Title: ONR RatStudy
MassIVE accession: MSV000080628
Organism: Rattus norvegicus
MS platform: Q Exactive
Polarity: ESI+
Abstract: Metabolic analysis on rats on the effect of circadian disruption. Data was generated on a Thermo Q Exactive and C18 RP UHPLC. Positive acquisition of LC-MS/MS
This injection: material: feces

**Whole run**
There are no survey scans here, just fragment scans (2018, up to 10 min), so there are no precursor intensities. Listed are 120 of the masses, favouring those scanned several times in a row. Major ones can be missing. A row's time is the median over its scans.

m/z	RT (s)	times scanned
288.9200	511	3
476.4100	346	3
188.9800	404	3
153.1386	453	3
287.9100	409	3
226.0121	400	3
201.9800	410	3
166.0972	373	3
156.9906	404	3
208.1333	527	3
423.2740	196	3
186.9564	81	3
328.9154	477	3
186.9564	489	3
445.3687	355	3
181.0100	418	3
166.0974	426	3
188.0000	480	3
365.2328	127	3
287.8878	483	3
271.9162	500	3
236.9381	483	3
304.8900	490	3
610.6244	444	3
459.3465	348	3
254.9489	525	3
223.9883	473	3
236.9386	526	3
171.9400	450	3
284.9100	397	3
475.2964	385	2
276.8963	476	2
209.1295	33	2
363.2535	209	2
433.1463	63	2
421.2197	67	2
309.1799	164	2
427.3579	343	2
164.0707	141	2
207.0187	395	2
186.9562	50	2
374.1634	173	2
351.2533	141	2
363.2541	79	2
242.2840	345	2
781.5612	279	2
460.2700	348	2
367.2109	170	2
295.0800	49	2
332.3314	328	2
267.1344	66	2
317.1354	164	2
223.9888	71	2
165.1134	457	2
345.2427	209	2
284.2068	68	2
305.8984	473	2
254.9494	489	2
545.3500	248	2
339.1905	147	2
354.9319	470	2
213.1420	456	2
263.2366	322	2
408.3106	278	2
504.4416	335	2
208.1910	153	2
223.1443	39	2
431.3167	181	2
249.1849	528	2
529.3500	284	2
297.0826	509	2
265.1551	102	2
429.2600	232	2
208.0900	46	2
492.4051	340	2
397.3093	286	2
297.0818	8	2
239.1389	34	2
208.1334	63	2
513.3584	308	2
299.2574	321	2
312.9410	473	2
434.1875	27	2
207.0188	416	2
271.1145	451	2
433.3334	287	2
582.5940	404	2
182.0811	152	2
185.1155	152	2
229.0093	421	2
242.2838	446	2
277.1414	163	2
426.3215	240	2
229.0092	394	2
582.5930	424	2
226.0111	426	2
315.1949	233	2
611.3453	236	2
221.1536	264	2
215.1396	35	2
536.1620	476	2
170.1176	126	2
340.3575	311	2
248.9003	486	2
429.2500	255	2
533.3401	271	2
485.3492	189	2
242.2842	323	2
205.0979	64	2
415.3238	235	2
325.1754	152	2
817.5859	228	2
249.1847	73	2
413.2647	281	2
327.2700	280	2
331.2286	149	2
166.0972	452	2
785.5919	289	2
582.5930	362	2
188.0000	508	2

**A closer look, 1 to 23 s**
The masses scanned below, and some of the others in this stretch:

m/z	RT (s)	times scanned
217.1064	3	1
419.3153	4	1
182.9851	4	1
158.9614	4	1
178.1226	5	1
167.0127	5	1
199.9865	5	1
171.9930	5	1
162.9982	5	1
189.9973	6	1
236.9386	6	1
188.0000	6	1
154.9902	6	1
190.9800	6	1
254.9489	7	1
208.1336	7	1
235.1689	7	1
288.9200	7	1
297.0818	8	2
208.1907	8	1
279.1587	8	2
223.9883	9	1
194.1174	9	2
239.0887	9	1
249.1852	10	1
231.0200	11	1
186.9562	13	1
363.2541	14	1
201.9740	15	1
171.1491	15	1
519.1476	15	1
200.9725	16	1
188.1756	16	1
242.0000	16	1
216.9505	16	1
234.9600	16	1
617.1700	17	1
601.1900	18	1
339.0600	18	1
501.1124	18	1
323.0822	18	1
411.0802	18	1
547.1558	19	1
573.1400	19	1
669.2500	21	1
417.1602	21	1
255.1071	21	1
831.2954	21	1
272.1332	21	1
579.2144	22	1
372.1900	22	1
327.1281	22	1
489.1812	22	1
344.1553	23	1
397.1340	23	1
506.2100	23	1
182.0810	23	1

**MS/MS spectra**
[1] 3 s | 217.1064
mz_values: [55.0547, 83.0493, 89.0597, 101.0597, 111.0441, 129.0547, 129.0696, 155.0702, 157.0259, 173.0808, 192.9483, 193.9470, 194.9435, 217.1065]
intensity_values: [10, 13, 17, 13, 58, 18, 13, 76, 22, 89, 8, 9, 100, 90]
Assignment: Ion formula C10H17O5+; adduct and structure open. A better scan would help confirm this. (p = 0.97).
Peak assignments: 217.1065 C10H17O5+ precursor | 173.0808 C8H13O4+ loss of C2H4O | 155.0702 C8H11O3+ loss of C2H6O2 | 129.0547 C6H9O3+ loss of C4H8O2 | 111.0441 C6H7O2+ | 101.0597 C5H9O2+ | 89.0597 C4H9O2+ | 83.0493 C5H7O+ | 55.0547 C4H7+

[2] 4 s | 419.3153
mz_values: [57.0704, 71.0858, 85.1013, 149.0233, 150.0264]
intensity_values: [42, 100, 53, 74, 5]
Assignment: Ion C26H43O4+, likely [M+H]+ of C26H42O4; structure open. (p = 0.98). Class: Benzene and substituted derivatives.
Peak assignments: 149.0233 C8H5O3+ | 85.1013 C6H13+ | 71.0858 C5H11+ | 57.0704 C4H9+

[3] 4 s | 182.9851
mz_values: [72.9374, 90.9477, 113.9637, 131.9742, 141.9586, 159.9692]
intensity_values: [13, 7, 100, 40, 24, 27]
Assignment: Reads as inorganic or metal-containing ion. (p = 0.80)

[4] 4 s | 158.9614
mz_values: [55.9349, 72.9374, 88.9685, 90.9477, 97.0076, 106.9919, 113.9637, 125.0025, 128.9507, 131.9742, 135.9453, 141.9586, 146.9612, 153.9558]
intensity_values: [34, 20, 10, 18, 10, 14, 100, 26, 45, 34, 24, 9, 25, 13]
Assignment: Reads as salt cluster ion. (p = 0.80)

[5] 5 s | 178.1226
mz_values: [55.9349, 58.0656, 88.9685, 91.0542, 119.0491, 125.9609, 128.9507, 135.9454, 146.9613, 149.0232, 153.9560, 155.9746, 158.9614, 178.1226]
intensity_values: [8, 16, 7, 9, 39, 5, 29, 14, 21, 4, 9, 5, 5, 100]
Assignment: Tentatively trimethyl(phenacyl)azanium, C[N+](C)(C)CC(=O)c1ccccc1 or a related isomer (C11H16NO, [M]+).

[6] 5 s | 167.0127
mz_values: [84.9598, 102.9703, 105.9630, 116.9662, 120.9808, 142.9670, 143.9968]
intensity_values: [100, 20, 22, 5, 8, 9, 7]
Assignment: Reads as inorganic or metal-containing ion. (p = 0.80)

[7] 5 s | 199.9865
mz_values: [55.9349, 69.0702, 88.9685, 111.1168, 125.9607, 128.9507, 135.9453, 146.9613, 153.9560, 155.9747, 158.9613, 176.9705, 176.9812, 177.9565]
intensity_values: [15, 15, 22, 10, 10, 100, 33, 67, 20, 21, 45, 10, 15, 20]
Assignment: Reads as inorganic or metal-containing ion. (p = 0.80)

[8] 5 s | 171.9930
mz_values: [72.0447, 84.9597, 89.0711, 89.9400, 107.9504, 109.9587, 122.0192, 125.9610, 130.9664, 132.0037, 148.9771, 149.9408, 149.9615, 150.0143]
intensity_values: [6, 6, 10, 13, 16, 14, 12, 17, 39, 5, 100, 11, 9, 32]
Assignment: Reads as inorganic or metal-containing ion. (p = 0.80)

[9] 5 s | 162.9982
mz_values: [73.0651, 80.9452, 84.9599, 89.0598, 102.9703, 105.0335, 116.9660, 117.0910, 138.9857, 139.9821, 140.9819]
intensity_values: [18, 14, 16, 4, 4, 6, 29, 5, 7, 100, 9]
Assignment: Reads as inorganic or metal-containing ion. (p = 0.80)

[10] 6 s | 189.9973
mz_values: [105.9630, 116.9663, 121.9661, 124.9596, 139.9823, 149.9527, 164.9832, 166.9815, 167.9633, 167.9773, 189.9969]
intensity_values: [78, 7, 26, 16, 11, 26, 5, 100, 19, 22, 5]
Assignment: Reads as inorganic or metal-containing ion. (p = 0.80)

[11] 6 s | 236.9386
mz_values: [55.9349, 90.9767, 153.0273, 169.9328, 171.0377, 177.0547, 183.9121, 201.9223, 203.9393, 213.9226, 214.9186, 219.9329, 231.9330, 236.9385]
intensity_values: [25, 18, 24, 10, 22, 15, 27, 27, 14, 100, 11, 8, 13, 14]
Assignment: Reads as inorganic or metal-containing ion. (p = 0.80)

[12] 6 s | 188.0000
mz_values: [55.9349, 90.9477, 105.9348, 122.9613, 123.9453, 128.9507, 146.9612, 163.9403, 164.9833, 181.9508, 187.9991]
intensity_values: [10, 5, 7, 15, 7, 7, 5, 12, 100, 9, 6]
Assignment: Reads as inorganic or metal-containing ion. (p = 0.80)

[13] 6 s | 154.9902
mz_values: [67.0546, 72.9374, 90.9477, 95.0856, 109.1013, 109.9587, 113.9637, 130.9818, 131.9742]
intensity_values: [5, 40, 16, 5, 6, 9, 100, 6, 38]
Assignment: Reads as inorganic or metal-containing ion. (p = 0.80)

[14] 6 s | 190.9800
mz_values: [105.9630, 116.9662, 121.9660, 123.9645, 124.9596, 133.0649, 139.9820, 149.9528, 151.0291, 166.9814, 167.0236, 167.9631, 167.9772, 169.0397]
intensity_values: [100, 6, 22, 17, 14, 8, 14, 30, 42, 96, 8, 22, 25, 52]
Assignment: Reads as inorganic or metal-containing ion. (p = 0.80)

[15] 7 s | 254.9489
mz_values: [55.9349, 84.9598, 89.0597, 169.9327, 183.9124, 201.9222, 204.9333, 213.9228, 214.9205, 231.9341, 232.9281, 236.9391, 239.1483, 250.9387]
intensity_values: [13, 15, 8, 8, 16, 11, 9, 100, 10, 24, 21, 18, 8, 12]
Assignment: Reads as inorganic or metal-containing ion. (p = 0.80)

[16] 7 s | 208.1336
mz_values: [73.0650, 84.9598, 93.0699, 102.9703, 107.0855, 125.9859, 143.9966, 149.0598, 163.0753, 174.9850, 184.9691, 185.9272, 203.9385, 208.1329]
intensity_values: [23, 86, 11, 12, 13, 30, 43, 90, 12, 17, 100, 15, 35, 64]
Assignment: Tentative composition C12H18NO2+. This spectrum alone may not be enough to confirm it. Much of the strong signal is not assigned to this ion.

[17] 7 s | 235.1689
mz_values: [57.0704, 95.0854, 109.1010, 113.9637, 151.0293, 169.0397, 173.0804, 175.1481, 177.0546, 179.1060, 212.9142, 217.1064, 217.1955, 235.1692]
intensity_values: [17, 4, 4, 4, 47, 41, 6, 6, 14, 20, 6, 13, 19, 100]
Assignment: Ion C15H23O2+, likely [M+H]+ of C15H22O2; structure open.

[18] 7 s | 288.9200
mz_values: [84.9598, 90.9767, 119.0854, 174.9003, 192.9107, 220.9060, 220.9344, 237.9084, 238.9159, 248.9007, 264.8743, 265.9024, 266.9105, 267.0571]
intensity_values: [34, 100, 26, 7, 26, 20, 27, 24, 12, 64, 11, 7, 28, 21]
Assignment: Reads as inorganic or metal-containing ion. (p = 0.80)

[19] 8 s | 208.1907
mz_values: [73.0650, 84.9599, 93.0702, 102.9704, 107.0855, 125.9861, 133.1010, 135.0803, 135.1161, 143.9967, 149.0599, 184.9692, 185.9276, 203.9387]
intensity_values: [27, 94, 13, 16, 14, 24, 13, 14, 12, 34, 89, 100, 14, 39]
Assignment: Tentative composition C10H26NO3+. This spectrum alone may not be enough to confirm it. Much of the strong signal is not assigned to this ion.

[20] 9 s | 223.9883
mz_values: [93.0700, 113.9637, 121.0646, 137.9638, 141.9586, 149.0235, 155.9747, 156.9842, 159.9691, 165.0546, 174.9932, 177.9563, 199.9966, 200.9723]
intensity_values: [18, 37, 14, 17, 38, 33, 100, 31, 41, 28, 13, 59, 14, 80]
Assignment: Reads as inorganic or metal-containing ion. (p = 0.80)

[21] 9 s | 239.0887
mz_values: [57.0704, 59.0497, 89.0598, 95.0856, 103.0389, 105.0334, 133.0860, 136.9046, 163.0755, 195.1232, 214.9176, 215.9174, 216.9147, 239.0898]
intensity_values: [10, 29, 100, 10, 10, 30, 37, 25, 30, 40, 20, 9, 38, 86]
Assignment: [M+Na]+ of C10H16O5; best candidate, uncertain: Lactone G (AA-DEG), O=C1CCCCC(=O)OCCOCCO1. This ion alone may not settle the call. (p = 0.54).
Peak assignments: 239.0898 C10H16NaO5+ precursor | 163.0755 C10H11O2+ | 133.0860 C6H13O3+ | 105.0334 C7H5O+ | 103.0389 C4H7O3+ | 95.0856 C7H11+ | 89.0598 C4H9O2+ | 59.0497 C3H7O+ | 57.0704 C4H9+

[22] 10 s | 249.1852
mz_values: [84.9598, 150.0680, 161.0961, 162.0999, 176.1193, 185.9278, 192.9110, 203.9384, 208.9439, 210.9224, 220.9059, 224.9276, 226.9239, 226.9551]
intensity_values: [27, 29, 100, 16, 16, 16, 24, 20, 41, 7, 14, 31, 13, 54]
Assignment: Ion C16H25O2+, likely [M+H]+ of C16H24O2; structure open. Much of the strong signal is not assigned to this ion.

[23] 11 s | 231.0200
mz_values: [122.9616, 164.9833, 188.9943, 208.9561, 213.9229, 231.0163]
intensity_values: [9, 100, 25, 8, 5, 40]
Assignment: Reads as inorganic or metal-containing ion. (p = 0.80)

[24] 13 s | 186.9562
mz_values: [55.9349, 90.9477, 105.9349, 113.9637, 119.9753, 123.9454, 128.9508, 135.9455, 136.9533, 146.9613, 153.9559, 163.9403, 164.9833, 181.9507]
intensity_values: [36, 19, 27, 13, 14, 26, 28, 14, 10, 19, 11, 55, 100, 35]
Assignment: Reads as inorganic or metal-containing ion. (p = 0.80)

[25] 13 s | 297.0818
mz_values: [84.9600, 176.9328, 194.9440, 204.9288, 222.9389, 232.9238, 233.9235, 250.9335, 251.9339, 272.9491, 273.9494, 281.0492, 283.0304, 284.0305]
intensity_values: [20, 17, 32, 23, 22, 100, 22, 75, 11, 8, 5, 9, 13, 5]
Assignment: Likely iron adduct ion: FeC10H25O4S+. (p = 0.56)

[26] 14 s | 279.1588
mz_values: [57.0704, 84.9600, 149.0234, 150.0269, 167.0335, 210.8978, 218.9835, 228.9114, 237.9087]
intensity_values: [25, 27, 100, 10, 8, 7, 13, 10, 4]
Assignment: [M+H]+ of C16H22O4; probably Diisobutyl phthalate, CC(C)COC(=O)c1ccccc1C(=O)OCC(C)C or a near isomer. (p = 0.76). Class: Benzene and substituted derivatives.
Peak assignments: 167.0335 C8H7O4+ | 149.0234 C8H5O3+ | 57.0704 C4H9+

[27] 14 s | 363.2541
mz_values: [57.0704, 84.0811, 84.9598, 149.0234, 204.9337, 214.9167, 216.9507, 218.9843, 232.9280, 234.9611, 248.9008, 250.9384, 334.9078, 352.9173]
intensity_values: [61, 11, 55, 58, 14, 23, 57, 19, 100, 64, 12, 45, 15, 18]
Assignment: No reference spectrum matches. Formula: undetermined. Fragments with one fitting formula: 84.0811 C5H10N+, 57.0704 C4H9+.

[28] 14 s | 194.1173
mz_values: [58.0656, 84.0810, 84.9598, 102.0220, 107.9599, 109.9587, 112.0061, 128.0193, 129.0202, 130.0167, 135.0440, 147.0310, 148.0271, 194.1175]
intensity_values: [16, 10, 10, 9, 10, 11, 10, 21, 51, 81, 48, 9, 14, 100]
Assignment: Tentative composition C11H16NO2+. Much of the strong signal is not assigned to this ion.

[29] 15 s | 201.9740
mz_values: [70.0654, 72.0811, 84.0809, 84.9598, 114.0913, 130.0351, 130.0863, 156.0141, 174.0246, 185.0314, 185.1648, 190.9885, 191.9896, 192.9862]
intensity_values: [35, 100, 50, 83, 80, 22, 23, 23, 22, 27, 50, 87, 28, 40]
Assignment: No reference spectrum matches. Formula: undetermined.

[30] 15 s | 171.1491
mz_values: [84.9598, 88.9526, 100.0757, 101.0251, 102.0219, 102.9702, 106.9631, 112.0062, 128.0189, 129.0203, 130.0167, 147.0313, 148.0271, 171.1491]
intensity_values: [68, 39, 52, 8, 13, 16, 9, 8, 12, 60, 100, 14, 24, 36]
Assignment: Tentative composition C9H19N2O+. A better scan would help confirm this. Much of the strong signal is not assigned to this ion.

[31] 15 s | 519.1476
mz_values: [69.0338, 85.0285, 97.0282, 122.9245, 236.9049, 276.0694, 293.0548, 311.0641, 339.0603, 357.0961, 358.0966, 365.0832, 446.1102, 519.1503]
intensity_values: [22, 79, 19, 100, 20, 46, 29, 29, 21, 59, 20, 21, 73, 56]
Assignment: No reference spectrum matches. Formula: undetermined. Precursor loses C6H10O5 to 357.0961. Fragments with one fitting formula: 85.0285 C4H5O2+.

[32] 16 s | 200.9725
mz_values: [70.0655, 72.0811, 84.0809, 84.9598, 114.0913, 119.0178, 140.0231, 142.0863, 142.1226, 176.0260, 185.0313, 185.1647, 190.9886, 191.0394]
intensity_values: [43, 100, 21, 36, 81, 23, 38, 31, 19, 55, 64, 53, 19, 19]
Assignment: Tentative composition C7H2N2NaO2S+. This ion alone may not settle the call. Much of the strong signal is not assigned to this ion.

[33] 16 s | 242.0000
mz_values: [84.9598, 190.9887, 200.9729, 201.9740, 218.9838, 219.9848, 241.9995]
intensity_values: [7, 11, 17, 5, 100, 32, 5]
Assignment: Reads as inorganic or metal-containing ion. (p = 0.80)

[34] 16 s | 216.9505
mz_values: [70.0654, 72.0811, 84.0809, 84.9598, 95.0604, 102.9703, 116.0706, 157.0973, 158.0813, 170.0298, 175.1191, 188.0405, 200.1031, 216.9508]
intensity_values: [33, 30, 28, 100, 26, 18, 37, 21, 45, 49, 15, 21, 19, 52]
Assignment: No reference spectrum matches. Formula: undetermined.

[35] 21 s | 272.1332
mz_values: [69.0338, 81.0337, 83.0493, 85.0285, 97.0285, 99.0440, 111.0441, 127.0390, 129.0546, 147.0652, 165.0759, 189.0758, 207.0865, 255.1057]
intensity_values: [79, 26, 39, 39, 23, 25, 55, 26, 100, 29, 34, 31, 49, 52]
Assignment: Ion formula C9H22NO8+; adduct and structure open. (p = 1.00).
Peak assignments: 255.1057 C9H19O8+ loss of NH3 | 207.0865 C8H15O6+ | 189.0758 C8H13O5+ | 165.0759 C6H13O5+ | 147.0652 C6H11O4+ | 129.0546 C6H9O3+ | 127.0390 C6H7O3+ | 111.0441 C6H7O2+ | 99.0440 C5H7O2+ | 97.0285 C5H5O2+ | 85.0285 C4H5O2+ | 83.0493 C5H7O+ | 81.0337 C5H5O+ | 69.0338 C4H5O+

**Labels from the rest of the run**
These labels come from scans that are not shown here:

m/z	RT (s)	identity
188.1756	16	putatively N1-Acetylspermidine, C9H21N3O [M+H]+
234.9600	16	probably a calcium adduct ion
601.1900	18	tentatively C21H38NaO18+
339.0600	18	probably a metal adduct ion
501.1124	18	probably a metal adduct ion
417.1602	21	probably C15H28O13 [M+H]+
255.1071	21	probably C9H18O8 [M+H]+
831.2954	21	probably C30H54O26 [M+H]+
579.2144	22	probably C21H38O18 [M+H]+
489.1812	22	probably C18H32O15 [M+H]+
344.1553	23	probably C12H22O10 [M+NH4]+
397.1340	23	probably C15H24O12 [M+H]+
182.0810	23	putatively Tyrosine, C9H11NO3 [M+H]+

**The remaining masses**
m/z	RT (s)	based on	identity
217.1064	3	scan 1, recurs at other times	probably C10H17O5+ (perhaps background, or a peak's tail)
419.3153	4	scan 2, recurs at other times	probably C26H42O4 [M+H]+ (perhaps background, or a peak's tail)
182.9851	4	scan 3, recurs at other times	probably an inorganic or metal-containing ion (perhaps background, or a peak's tail)
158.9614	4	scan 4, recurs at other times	probably a salt cluster ion (perhaps background, or a peak's tail)
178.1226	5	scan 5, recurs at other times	tentatively trimethyl(phenacyl)azanium or an isomer, C11H16NO [M]+ (perhaps background, or a peak's tail)
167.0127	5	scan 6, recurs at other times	probably an inorganic or metal-containing ion (perhaps background, or a peak's tail)
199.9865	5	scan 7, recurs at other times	probably an inorganic or metal-containing ion (perhaps background, or a peak's tail)
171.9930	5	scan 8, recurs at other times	probably an inorganic or metal-containing ion (perhaps background, or a peak's tail)
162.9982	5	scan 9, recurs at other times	probably an inorganic or metal-containing ion (perhaps background, or a peak's tail)
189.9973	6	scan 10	probably an inorganic or metal-containing ion
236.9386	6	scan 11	probably an inorganic or metal-containing ion
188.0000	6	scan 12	probably an inorganic or metal-containing ion
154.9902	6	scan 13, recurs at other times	probably an inorganic or metal-containing ion (perhaps background, or a peak's tail)
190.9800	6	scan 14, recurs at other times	probably an inorganic or metal-containing ion (perhaps background, or a peak's tail)
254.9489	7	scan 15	probably an inorganic or metal-containing ion
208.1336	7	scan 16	tentatively C12H18NO2+ (the spectrum may be mixed)
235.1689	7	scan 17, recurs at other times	probably C15H22O2 [M+H]+ (perhaps background, or a peak's tail)
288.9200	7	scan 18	probably an inorganic or metal-containing ion
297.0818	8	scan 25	probably an iron adduct ion
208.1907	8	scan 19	tentatively C10H26NO3+ (the spectrum may be mixed)
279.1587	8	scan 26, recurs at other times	likely Diisobutyl phthalate or an isomer, C16H22O4 [M+H]+, usually a lab contaminant (perhaps background, or a peak's tail)
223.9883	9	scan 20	probably an inorganic or metal-containing ion
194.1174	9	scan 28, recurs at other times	tentatively C11H16NO2+ (the spectrum may be mixed) (perhaps background, or a peak's tail)
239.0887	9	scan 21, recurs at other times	tentatively Lactone G (AA-DEG), C10H16O5 [M+Na]+, usually a lab contaminant (perhaps background, or a peak's tail)
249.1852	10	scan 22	probably C16H24O2 [M+H]+ (the spectrum may be mixed)
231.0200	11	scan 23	probably an inorganic or metal-containing ion
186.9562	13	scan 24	probably an inorganic or metal-containing ion
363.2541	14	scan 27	unassigned
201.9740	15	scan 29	unassigned
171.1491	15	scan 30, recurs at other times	tentatively C9H19N2O+ (the spectrum may be mixed) (perhaps background, or a peak's tail)
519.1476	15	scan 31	unassigned
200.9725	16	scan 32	tentatively C7H2N2NaO2S+ (the spectrum may be mixed)
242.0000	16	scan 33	probably an inorganic or metal-containing ion
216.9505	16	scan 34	unassigned
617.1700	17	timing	probably [M+K]+ of the molecule that gives 579.2144 (C21H38O18)
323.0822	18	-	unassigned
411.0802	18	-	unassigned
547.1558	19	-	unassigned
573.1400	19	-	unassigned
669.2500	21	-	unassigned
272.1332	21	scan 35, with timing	probably [M+NH4]+ of the molecule that gives 255.1071 (C9H18O8)
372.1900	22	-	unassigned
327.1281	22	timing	probably [M+H]+ of the molecule that gives 344.1553 (C12H22O10)
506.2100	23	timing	probably [M+NH4]+ of the molecule that gives 489.1812 (C18H32O15)

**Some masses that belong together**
- At 21 s, 2 masses probably come from one molecule, C9H18O8: 255.1071 [M+H]+ and 272.1332 [M+NH4]+.
- At 22 s, 2 masses probably come from one molecule, C21H38O18: 579.2144 [M+H]+ and 617.1700 [M+K]+.
- At 22 s, 2 masses probably come from one molecule, C18H32O15: 489.1812 [M+H]+ and 506.2100 [M+NH4]+.
- At 23 s, 2 masses probably come from one molecule, C12H22O10: 344.1553 [M+NH4]+ and 327.1281 [M+H]+.